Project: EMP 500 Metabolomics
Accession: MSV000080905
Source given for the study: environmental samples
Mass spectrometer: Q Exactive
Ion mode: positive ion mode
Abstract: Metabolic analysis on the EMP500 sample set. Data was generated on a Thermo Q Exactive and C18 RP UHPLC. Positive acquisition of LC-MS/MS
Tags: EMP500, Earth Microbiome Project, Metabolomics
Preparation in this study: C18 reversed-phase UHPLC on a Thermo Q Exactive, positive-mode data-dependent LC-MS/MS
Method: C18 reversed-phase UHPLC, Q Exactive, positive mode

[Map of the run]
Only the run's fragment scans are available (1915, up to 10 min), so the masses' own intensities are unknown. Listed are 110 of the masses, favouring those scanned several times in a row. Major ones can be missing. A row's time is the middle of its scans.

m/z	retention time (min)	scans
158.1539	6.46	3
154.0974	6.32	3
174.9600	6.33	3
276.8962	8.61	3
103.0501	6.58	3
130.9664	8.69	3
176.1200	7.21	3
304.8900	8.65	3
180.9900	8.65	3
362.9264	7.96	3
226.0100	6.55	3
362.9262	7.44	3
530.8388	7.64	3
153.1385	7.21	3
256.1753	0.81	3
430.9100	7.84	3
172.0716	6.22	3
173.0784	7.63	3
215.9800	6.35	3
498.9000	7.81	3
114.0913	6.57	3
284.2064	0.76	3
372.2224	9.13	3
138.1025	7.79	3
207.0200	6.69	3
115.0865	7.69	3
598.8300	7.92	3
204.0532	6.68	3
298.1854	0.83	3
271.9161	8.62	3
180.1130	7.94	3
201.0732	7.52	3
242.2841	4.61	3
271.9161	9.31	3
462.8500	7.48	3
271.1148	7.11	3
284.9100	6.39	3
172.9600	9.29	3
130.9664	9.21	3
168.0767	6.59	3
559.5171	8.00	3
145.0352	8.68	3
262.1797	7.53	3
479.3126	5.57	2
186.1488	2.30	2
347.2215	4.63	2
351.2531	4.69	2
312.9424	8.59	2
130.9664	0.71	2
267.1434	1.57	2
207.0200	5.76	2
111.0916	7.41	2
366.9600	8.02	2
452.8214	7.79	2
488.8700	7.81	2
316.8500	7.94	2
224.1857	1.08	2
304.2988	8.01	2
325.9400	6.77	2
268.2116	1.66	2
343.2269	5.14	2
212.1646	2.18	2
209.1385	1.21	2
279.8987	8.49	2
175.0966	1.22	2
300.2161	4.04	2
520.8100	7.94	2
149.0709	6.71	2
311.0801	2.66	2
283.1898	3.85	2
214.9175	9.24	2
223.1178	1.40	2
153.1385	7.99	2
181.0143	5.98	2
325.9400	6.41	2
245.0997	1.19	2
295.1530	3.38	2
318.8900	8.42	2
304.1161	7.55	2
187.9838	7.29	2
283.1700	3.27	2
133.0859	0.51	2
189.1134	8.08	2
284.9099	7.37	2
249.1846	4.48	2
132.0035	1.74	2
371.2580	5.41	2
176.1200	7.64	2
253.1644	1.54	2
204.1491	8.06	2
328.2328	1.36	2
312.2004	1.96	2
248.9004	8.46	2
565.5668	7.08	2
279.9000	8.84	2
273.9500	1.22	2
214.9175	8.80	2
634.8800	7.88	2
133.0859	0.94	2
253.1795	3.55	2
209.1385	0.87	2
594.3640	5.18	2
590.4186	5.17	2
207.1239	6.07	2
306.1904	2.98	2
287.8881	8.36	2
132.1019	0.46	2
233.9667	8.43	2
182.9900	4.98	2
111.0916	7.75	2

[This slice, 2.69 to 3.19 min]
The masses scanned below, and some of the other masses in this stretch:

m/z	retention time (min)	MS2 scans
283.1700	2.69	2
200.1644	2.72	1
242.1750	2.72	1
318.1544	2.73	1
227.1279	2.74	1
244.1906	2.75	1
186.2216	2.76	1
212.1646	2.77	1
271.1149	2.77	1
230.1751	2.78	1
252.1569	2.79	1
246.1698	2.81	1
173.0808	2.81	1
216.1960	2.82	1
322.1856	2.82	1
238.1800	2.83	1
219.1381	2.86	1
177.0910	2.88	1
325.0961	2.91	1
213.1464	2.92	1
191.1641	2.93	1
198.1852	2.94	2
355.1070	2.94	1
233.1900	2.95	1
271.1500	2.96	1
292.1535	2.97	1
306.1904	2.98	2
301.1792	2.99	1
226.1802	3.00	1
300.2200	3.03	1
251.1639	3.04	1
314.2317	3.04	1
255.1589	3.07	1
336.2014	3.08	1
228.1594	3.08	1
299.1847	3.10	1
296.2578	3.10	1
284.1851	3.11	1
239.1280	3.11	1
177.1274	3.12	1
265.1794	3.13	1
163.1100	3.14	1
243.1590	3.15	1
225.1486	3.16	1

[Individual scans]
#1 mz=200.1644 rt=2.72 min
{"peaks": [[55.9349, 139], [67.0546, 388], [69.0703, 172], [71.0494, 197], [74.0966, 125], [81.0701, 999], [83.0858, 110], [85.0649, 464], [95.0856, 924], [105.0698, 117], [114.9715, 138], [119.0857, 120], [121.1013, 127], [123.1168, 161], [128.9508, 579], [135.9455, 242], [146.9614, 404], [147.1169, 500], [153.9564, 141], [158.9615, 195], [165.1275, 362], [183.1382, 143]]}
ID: Ion formula C11H22NO2+; adduct and structure open. Confidence 0.96.
Assigned peaks:
- 67.0546: C5H7+
- 69.0703: C5H9+
- 71.0494: C4H7O+
- 81.0701: C6H9+
- 83.0858: C6H11+
- 85.0649: C5H9O+
- 95.0856: C7H11+
- 105.0698: C8H9+
- 119.0857: C9H11+
- 121.1013: C9H13+
- 123.1168: C9H15+ loss of C2H7NO2
- 147.1169: C11H15+ loss of 2 H2O + NH3
- 165.1275: C11H17O+ loss of H2O + NH3
- 183.1382: C11H19O2+ loss of NH3

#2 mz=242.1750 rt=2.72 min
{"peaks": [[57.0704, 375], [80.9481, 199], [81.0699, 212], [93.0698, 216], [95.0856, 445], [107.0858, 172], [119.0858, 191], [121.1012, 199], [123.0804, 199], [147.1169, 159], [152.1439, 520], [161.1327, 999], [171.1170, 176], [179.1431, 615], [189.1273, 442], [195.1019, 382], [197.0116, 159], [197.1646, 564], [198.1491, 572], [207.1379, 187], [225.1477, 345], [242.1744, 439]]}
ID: Ion formula C13H24NO3+; adduct and structure open. Confidence 0.99.
Assigned peaks:
- 57.0704: C4H9+
- 81.0699: C6H9+
- 93.0698: C7H9+
- 95.0856: C7H11+
- 107.0858: C8H11+
- 119.0858: C9H11+
- 121.1012: C9H13+
- 123.0804: C8H11O+
- 147.1169: C11H15+
- 152.1439: C10H18N+ loss of C3H6O3
- 161.1327: C12H17+
- 171.1170: C13H15+
- 179.1431: C12H19O+ loss of CH5NO2
- 189.1273: C13H17O+ loss of 2 H2O + NH3
- 198.1491: C11H20NO2+ loss of C2H4O
- 207.1379: C13H19O2+ loss of H2O + NH3
- 225.1477: C13H21O3+ loss of NH3
- 242.1744: C13H24NO3+ precursor

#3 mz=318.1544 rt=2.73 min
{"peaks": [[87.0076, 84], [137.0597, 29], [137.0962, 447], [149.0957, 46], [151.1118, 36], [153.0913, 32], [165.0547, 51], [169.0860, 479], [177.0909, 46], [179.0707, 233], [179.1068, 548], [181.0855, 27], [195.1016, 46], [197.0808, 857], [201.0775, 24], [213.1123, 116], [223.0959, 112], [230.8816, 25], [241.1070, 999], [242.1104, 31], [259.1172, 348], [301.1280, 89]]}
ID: Likely formula C14H20O7 ([M+NH4]+, ion C14H24NO7+). Confidence 1.00.
Assigned peaks:
- 87.0076: C3H3O3+
- 137.0962: C9H13O+
- 149.0957: C10H13O+
- 165.0547: C9H9O3+
- 169.0860: C9H13O3+
- 177.0909: C11H13O2+
- 179.1068: C11H15O2+
- 195.1016: C11H15O3+
- 197.0808: C10H13O4+
- 213.1123: C11H17O4+
- 223.0959: C12H15O4+
- 241.1070: C12H17O5+ loss of C2H7NO2
- 259.1172: C12H19O6+ loss of C2H5NO
- 301.1280: C14H21O7+ loss of NH3

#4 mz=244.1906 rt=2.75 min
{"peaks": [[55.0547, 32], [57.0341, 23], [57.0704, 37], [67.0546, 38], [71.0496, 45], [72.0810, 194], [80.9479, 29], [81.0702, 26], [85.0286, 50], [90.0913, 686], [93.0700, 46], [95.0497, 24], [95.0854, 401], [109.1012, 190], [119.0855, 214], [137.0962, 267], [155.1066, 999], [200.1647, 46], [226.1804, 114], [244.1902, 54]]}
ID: Ion formula C13H26NO3+; adduct and structure open. Confidence 1.00.
Assigned peaks:
- 71.0496: C4H7O+
- 72.0810: C4H10N+
- 85.0286: C4H5O2+
- 90.0913: C4H12NO+
- 93.0700: C7H9+
- 95.0854: C7H11+
- 109.1012: C8H13+
- 119.0855: C9H11+
- 155.1066: C9H15O2+ loss of C4H11NO
- 200.1647: C11H22NO2+ loss of C2H4O
- 226.1804: C13H24NO2+ loss of H2O
- 244.1902: C13H26NO3+ precursor

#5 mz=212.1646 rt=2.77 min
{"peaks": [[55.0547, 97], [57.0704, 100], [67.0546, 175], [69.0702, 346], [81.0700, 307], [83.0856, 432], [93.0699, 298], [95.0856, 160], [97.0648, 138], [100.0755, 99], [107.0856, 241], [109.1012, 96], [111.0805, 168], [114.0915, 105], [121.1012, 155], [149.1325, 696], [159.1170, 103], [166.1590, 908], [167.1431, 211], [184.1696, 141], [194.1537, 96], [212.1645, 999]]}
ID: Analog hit: Dodecanedioic acid | O=C(O)CCCCCCCCCCC(=O)O | [M+H-H2O]+ | delta -0.9840 | +HN -O. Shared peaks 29, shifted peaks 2. Ion formula C12H22NO2+. The link is tentative.
Assigned peaks:
- 55.0547: C4H7+
- 57.0704: C4H9+
- 67.0546: C5H7+
- 69.0702: C5H9+
- 81.0700: C6H9+
- 83.0856: C6H11+
- 93.0699: C7H9+
- 95.0856: C7H11+
- 97.0648: C6H9O+
- 107.0856: C8H11+
- 109.1012: C8H13+
- 111.0805: C7H11O+
- 114.0915: C6H12NO+ loss of C6H10O
- 121.1012: C9H13+ loss of C3H9NO2
- 149.1325: C11H17+ loss of CH5NO2
- 159.1170: C12H15+ loss of 2 H2O + NH3
- 166.1590: C11H20N+ loss of CH2O2
- 167.1431: C11H19O+ loss of CH3NO
- 212.1645: C12H22NO2+ precursor

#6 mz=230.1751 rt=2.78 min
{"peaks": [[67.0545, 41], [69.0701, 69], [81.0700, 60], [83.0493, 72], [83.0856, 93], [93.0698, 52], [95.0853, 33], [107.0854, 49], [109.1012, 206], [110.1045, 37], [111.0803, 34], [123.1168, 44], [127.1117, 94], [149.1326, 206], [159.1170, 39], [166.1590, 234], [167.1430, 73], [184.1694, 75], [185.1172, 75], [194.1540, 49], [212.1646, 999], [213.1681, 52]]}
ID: Likely formula C12H23NO3 ([M+H]+, ion C12H24NO3+). Confidence 0.96. Likely class: Fatty Acyls.
Assigned peaks:
- 67.0545: C5H7+
- 69.0701: C5H9+
- 81.0700: C6H9+
- 83.0493: C5H7O+
- 83.0856: C6H11+
- 93.0698: C7H9+
- 107.0854: C8H11+
- 109.1012: C8H13+
- 123.1168: C9H15+
- 127.1117: C8H15O+
- 149.1326: C11H17+
- 166.1590: C11H20N+ loss of CH2O2 + H2O
- 167.1430: C11H19O+ loss of CH5NO2
- 184.1694: C11H22NO+ loss of CH2O2
- 185.1172: C10H17O3+ loss of C2H7N
- 194.1540: C12H20NO+ loss of 2 H2O
- 212.1646: C12H22NO2+ loss of H2O
Chance of each structure for C12H23NO3 [M+H]+:
- 12-amino-12-oxododecanoic acid, NC(=O)CCCCCCCCCCC(=O)O (in silico): 21%
- something else: 79%

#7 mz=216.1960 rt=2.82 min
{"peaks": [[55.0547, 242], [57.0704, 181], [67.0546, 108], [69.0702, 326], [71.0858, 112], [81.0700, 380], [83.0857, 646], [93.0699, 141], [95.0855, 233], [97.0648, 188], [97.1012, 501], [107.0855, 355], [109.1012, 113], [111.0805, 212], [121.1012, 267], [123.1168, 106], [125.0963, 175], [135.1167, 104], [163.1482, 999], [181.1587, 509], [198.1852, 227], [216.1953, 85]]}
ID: Ion formula C12H26NO2+; adduct and structure open. Confidence 1.00. Likely class: Fatty Acyls.
Assigned peaks:
- 55.0547: C4H7+
- 57.0704: C4H9+
- 67.0546: C5H7+
- 69.0702: C5H9+
- 71.0858: C5H11+
- 81.0700: C6H9+
- 83.0857: C6H11+
- 93.0699: C7H9+
- 95.0855: C7H11+
- 97.0648: C6H9O+
- 97.1012: C7H13+
- 107.0855: C8H11+
- 109.1012: C8H13+
- 111.0805: C7H11O+
- 121.1012: C9H13+
- 123.1168: C9H15+
- 135.1167: C10H15+
- 163.1482: C12H19+ loss of 2 H2O + NH3
- 181.1587: C12H21O+ loss of H2O + NH3
- 198.1852: C12H24NO+ loss of H2O
- 216.1953: C12H26NO2+ precursor

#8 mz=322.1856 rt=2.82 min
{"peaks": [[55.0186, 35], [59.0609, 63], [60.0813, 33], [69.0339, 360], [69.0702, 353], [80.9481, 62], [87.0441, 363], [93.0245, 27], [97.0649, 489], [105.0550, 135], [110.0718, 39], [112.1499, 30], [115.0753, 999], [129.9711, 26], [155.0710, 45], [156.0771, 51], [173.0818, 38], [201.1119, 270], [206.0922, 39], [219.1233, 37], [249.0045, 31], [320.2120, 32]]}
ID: Likely formula C14H24O7 ([M+NH4]+, ion C14H28NO7+). Confidence 0.99.
Assigned peaks:
- 69.0339: C4H5O+
- 69.0702: C5H9+
- 87.0441: C4H7O2+
- 97.0649: C6H9O+
- 105.0550: C4H9O3+
- 115.0753: C6H11O2+
- 155.0710: C8H11O3+
- 201.1119: C10H17O4+

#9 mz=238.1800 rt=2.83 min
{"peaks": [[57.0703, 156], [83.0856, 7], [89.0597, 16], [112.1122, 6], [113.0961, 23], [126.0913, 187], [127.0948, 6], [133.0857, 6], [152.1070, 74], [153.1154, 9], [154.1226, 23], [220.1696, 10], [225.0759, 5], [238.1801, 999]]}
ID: Likely formula C14H23NO2 ([M+H]+, ion C14H24NO2+). Confidence 0.84.
Assigned peaks:
- 57.0703: C4H9+
- 113.0961: C7H13O+
- 126.0913: C7H12NO+
- 152.1070: C9H14NO+ loss of C5H10O
- 154.1226: C9H16NO+ loss of C5H8O
- 220.1696: C14H22NO+ loss of H2O
- 238.1801: C14H24NO2+ precursor

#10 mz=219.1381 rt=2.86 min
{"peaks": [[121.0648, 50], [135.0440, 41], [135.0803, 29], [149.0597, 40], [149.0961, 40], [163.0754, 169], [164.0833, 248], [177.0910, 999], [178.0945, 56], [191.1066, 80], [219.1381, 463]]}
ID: Ion formula C14H19O2+; adduct and structure open. Confidence 0.99.
Assigned peaks:
- 121.0648: C8H9O+ loss of C6H10O
- 135.0440: C8H7O2+ loss of C6H12
- 149.0597: C9H9O2+ loss of C5H10
- 149.0961: C10H13O+ loss of C4H6O
- 163.0754: C10H11O2+ loss of C4H8
- 164.0833: C10H12O2+•
- 177.0910: C11H13O2+ loss of C3H6
- 191.1066: C12H15O2+ loss of C2H4
- 219.1381: C14H19O2+ precursor
Chance of each structure for C14H18O2 [M+H]+:
- 2,2,7,7-tetramethyl-3,6-dihydrofuro[3,2-g][1]benzofuran, CC1(C)Cc2ccc3c(c2O1)OC(C)(C)C3: 6%
- 3,8-dimethyl-2,3,4,7,8,9-hexahydropyrano[2,3-g]chromene, CC1COc2cc3c(cc2C1)OCC(C)C3: 5%
- 2,2-dimethyl-7-(2-methylprop-2-enoxy)-3H-1-benzofuran, C=C(C)COc1cccc2c1OC(C)(C)C2: 4%
- something else: 85%

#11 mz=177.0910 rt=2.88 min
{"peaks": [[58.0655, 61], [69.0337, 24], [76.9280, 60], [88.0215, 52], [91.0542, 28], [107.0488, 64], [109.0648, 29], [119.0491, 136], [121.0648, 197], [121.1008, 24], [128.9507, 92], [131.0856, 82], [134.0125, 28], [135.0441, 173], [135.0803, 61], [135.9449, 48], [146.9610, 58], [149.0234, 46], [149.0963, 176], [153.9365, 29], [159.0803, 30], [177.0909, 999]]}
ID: Ion formula C11H13O2+; adduct and structure open. Confidence 1.00.
Assigned peaks:
- 69.0337: C4H5O+
- 91.0542: C7H7+ loss of C4H6O2
- 107.0488: C7H7O+ loss of C4H6O
- 109.0648: C7H9O+ loss of C4H4O
- 119.0491: C8H7O+ loss of C3H6O
- 121.0648: C8H9O+ loss of C3H4O
- 121.1008: C9H13+ loss of C2O2
- 131.0856: C10H11+ loss of CH2O2
- 135.0441: C8H7O2+ loss of C3H6
- 135.0803: C9H11O+ loss of C2H2O
- 149.0963: C10H13O+ loss of CO
- 159.0803: C11H11O+ loss of H2O
- 177.0909: C11H13O2+ precursor

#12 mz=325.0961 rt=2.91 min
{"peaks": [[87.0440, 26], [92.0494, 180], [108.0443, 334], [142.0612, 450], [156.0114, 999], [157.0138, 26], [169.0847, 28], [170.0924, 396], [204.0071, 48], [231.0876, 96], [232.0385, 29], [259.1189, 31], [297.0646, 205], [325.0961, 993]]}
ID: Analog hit: sulfacytine | CCn1ccc(NS(=O)(=O)c2ccc(N)cc2)nc1=O | [M+H]+ | delta +30.0106 | +CH2O. 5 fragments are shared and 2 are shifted. Likely C13H16N4O4S, observed as [M+H]+. The formula is firmer than the structure.
Assigned peaks:
- 92.0494: C6H6N+
- 108.0443: C6H6NO+
- 142.0612: C5H8N3O2+
- 156.0114: C6H6NO2S+
- 170.0924: C7H12N3O2+
- 325.0961: C13H17N4O4S+ precursor

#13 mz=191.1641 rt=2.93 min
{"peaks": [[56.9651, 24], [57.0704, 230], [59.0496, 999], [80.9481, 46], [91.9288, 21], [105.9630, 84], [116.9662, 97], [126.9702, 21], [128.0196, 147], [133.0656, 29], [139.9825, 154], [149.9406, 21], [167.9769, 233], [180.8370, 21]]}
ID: Likely formula C10H22O3 ([M+H]+, ion C10H23O3+). Confidence 0.99. Likely class: Organooxygen compounds.
Assigned peaks:
- 57.0704: C4H9+
- 59.0496: C3H7O+
Chance of each structure for C10H22O3 [M+H]+:
- 1-(1-butoxypropan-2-yloxy)propan-2-ol, CCCCOCC(C)OCC(C)O: 21%
- 3-(3-butoxypropoxy)propan-1-ol, CCCCOCCCOCCCO (in silico): 5%
- 2-(2-butoxypropoxy)propan-1-ol, CCCCOC(C)COC(C)CO: 4%
- something else: 70%

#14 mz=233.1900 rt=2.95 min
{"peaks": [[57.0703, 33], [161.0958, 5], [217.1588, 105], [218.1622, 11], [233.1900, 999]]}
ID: Likely formula C16H24O ([M+H]+, ion C16H25O+). Confidence 0.91.
Assigned peaks:
- 57.0703: C4H9+
- 161.0958: C11H13O+ loss of C5H12
- 217.1588: C15H21O+ loss of CH4
- 233.1900: C16H25O+ precursor
Chance of each structure for C16H24O [M+H]+:
- 1-(3,5-ditert-butylphenyl)ethanone, CC(=O)c1cc(C(C)(C)C)cc(C(C)(C)C)c1: 8%
- 2,6-ditert-butyl-4-ethenylphenol, C=Cc1cc(C(C)(C)C)c(O)c(C(C)(C)C)c1: 8%
- something else: 84%

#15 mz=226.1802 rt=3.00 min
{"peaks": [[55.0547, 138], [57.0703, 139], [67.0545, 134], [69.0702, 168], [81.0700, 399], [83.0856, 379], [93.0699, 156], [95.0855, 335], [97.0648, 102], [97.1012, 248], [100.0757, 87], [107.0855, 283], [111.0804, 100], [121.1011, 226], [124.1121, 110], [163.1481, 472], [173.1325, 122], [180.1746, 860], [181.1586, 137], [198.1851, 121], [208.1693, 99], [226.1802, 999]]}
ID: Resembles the [M+H-H2O]+ spectrum of FA 13:1;O2 (m/z 227.1642); the precursor differs by +HN -O. (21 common, 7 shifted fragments) That gives C13H24NO2+. Probably O replaced by NH (such as acid to amide); the site is not known. The formula is firmer than the structure.
Assigned peaks:
- 55.0547: C4H7+
- 57.0703: C4H9+
- 67.0545: C5H7+
- 69.0702: C5H9+
- 81.0700: C6H9+
- 83.0856: C6H11+
- 93.0699: C7H9+
- 95.0855: C7H11+
- 97.0648: C6H9O+
- 97.1012: C7H13+
- 100.0757: C5H10NO+
- 107.0855: C8H11+
- 111.0804: C7H11O+
- 121.1011: C9H13+
- 124.1121: C8H14N+
- 163.1481: C12H19+ loss of CH5NO2
- 180.1746: C12H22N+ loss of CH2O2
- 181.1586: C12H21O+ loss of CH3NO
- 226.1802: C13H24NO2+ precursor

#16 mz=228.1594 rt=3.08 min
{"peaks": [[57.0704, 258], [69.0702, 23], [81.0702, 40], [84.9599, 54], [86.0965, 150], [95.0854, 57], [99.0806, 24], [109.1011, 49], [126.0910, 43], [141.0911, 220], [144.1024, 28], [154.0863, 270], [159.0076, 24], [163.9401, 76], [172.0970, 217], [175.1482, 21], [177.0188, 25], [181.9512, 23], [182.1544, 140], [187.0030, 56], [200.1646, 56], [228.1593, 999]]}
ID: Ion formula C12H22NO3+; adduct and structure open. Confidence 1.00.
Assigned peaks:
- 57.0704: C4H9+
- 69.0702: C5H9+
- 81.0702: C6H9+
- 86.0965: C5H12N+
- 95.0854: C7H11+
- 99.0806: C6H11O+
- 109.1011: C8H13+
- 126.0910: C7H12NO+
- 141.0911: C8H13O2+ loss of C4H9NO
- 144.1024: C7H14NO2+ loss of C5H8O
- 154.0863: C8H12NO2+ loss of C4H10O
- 172.0970: C8H14NO3+ loss of C4H8
- 182.1544: C11H20NO+ loss of CH2O2
- 200.1646: C11H22NO2+ loss of CO
- 228.1593: C12H22NO3+ precursor

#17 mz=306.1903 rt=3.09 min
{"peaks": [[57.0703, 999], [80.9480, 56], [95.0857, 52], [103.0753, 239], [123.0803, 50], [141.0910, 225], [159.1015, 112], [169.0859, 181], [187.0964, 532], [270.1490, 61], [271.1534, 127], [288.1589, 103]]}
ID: Likely formula C14H24O6 ([M+NH4]+, ion C14H28NO6+). Confidence 0.94.
Assigned peaks:
- 57.0703: C4H9+
- 95.0857: C7H11+
- 103.0753: C5H11O2+
- 123.0803: C8H11O+
- 141.0910: C8H13O2+
- 159.1015: C8H15O3+
- 187.0964: C9H15O4+
- 271.1534: C14H23O5+ loss of H2O + NH3

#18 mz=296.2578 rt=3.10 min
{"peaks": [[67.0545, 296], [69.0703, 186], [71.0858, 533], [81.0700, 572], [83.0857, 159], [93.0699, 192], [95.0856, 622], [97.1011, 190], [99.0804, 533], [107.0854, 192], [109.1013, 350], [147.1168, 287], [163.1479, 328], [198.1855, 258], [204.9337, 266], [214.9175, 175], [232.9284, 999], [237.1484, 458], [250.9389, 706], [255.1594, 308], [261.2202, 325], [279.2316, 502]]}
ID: Ion formula probably C18H34NO2+. Confidence 0.78.
Assigned peaks:
- 67.0545: C5H7+
- 69.0703: C5H9+
- 71.0858: C5H11+
- 81.0700: C6H9+
- 83.0857: C6H11+
- 93.0699: C7H9+
- 95.0856: C7H11+
- 97.1011: C7H13+
- 99.0804: C6H11O+
- 107.0854: C8H11+
- 109.1013: C8H13+
- 147.1168: C11H15+
- 163.1479: C12H19+
- 198.1855: C12H24NO+ loss of C6H10O
- 261.2202: C18H29O+ loss of H2O + NH3
- 279.2316: C18H31O2+ loss of NH3

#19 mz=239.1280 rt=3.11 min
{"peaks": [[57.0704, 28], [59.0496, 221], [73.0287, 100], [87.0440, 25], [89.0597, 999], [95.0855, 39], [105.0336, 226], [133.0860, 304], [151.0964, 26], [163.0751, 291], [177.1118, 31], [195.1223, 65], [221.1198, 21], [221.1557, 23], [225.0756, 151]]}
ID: Likely formula C13H18O4 ([M+H]+, ion C13H19O4+). Confidence 0.74.
Assigned peaks:
- 59.0496: C3H7O+
- 73.0287: C3H5O2+
- 89.0597: C4H9O2+
- 105.0336: C7H5O+
- 133.0860: C6H13O3+
- 163.0751: C10H11O2+ loss of C3H8O2

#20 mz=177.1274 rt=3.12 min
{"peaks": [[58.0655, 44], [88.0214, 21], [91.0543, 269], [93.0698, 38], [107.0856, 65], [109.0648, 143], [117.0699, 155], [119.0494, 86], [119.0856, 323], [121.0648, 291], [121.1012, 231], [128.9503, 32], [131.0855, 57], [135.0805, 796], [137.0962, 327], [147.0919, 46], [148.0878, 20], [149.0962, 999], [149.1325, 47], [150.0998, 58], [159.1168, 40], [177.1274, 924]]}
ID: Ion formula C12H17O+; adduct and structure open. Confidence 1.00. Likely class: Phenol ethers.
Assigned peaks:
- 91.0543: C7H7+ loss of C5H10O
- 107.0856: C8H11+ loss of C4H6O
- 109.0648: C7H9O+ loss of C5H8
- 117.0699: C9H9+ loss of C3H8O
- 119.0494: C8H7O+ loss of C4H10
- 119.0856: C9H11+ loss of C3H6O
- 121.0648: C8H9O+ loss of C4H8
- 121.1012: C9H13+ loss of C3H4O
- 131.0855: C10H11+ loss of C2H6O
- 135.0805: C9H11O+ loss of C3H6
- 137.0962: C9H13O+ loss of C3H4
- 149.0962: C10H13O+ loss of C2H4
- 149.1325: C11H17+ loss of CO
- 159.1168: C12H15+ loss of H2O
- 177.1274: C12H17O+ precursor

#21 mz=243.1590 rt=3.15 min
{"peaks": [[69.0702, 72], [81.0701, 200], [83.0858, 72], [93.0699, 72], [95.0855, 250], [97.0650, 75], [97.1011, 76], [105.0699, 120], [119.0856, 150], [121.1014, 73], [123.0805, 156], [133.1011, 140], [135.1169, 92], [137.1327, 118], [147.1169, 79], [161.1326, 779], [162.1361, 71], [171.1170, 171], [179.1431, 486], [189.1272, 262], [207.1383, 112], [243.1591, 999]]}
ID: Tentatively the lipid FA 13:2;O2 (C13H22O4, [M+H]+). Confidence 0.51.
Assigned peaks:
- 69.0702: C5H9+
- 81.0701: C6H9+
- 83.0858: C6H11+
- 93.0699: C7H9+
- 95.0855: C7H11+
- 97.0650: C6H9O+
- 97.1011: C7H13+
- 105.0699: C8H9+
- 119.0856: C9H11+
- 121.1014: C9H13+
- 123.0805: C8H11O+
- 133.1011: C10H13+
- 135.1169: C10H15+
- 137.1327: C10H17+
- 147.1169: C11H15+
- 161.1326: C12H17+
- 171.1170: C13H15+
- 179.1431: C12H19O+ loss of CH2O2 + H2O
- 189.1272: C13H17O+ loss of 3 H2O
- 207.1383: C13H19O2+ loss of 2 H2O
- 243.1591: C13H23O4+ precursor

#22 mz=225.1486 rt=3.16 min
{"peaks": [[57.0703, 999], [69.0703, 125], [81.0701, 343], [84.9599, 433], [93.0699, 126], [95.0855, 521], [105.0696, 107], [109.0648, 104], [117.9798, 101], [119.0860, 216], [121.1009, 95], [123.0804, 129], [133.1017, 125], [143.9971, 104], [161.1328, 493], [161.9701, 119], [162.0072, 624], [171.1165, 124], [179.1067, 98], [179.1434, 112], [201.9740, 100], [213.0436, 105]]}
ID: Elutes with scan 21, and together they fit one molecule, C13H22O4, as [M+H]+ there and [M+H-H2O]+ here. So this ion is probably C13H21O3+.
Assigned peaks:
- 57.0703: C4H9+
- 69.0703: C5H9+
- 81.0701: C6H9+
- 93.0699: C7H9+
- 95.0855: C7H11+
- 105.0696: C8H9+
- 109.0648: C7H9O+
- 119.0860: C9H11+
- 121.1009: C9H13+
- 123.0804: C8H11O+
- 133.1017: C10H13+ loss of C3H8O3
- 161.1328: C12H17+ loss of CH2O2 + H2O
- 171.1165: C13H15+ loss of 3 H2O
- 179.1067: C11H15O2+ loss of C2H6O
- 179.1434: C12H19O+ loss of CH2O2

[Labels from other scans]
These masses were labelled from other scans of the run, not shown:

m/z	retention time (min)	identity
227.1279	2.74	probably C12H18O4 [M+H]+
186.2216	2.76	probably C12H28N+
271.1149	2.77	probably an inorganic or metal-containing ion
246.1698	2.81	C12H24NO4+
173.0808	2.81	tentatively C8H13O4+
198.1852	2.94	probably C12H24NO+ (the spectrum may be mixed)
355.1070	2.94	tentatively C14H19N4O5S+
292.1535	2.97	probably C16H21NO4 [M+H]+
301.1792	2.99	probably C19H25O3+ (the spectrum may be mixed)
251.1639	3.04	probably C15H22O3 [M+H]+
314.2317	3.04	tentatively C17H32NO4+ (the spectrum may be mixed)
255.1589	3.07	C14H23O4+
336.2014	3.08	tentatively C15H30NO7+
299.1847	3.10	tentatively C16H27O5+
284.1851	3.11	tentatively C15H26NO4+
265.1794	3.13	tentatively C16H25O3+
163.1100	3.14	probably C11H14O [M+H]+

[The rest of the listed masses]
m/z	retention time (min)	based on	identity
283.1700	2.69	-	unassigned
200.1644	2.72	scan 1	C11H22NO2+
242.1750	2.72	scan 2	C13H24NO3+
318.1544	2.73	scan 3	probably C14H20O7 [M+NH4]+
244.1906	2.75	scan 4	C13H26NO3+
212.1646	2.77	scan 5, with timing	probably [M+H-H2O]+ of the molecule that gives 230.1751 (C12H23NO3)
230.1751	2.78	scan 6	probably C12H23NO3 [M+H]+
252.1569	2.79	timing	probably [M+Na]+ of the molecule that gives 230.1751 (C12H23NO3)
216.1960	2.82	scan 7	C12H26NO2+
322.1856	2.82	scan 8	probably C14H24O7 [M+NH4]+
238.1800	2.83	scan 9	probably C14H23NO2 [M+H]+
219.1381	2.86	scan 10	C14H19O2+
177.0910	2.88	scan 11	C11H13O2+
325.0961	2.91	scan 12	probably C13H16N4O4S [M+H]+
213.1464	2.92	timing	probably [M+Na]+ of the molecule that gives 191.1641 (C10H22O3)
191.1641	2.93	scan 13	probably C10H22O3 [M+H]+
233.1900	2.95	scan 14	probably C16H24O [M+H]+
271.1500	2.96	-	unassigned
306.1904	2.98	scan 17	probably C14H24O6 [M+NH4]+
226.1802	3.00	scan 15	C13H24NO2+
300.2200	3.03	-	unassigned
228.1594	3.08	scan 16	C12H22NO3+
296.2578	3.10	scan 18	tentatively C18H34NO2+
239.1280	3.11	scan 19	probably C13H18O4 [M+H]+
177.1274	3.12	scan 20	C12H17O+
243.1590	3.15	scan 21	tentatively FA 13:2;O2, C13H22O4 [M+H]+
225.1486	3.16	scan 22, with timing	probably [M+H-H2O]+ of the molecule that gives 243.1590 (tentatively FA 13:2;O2)

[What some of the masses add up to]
- At 2.78 min, 3 masses probably come from one molecule, C12H23NO3: 230.1751 [M+H]+, 252.1569 [M+Na]+ and 212.1646 [M+H-H2O]+.
- At 2.93 min, 2 masses probably come from one molecule, C10H22O3: 191.1641 [M+H]+ and 213.1464 [M+Na]+.
- At 3.15 min, 2 masses probably come from one molecule, tentatively FA 13:2;O2 (C13H22O4): 243.1590 [M+H]+ and 225.1486 [M+H-H2O]+.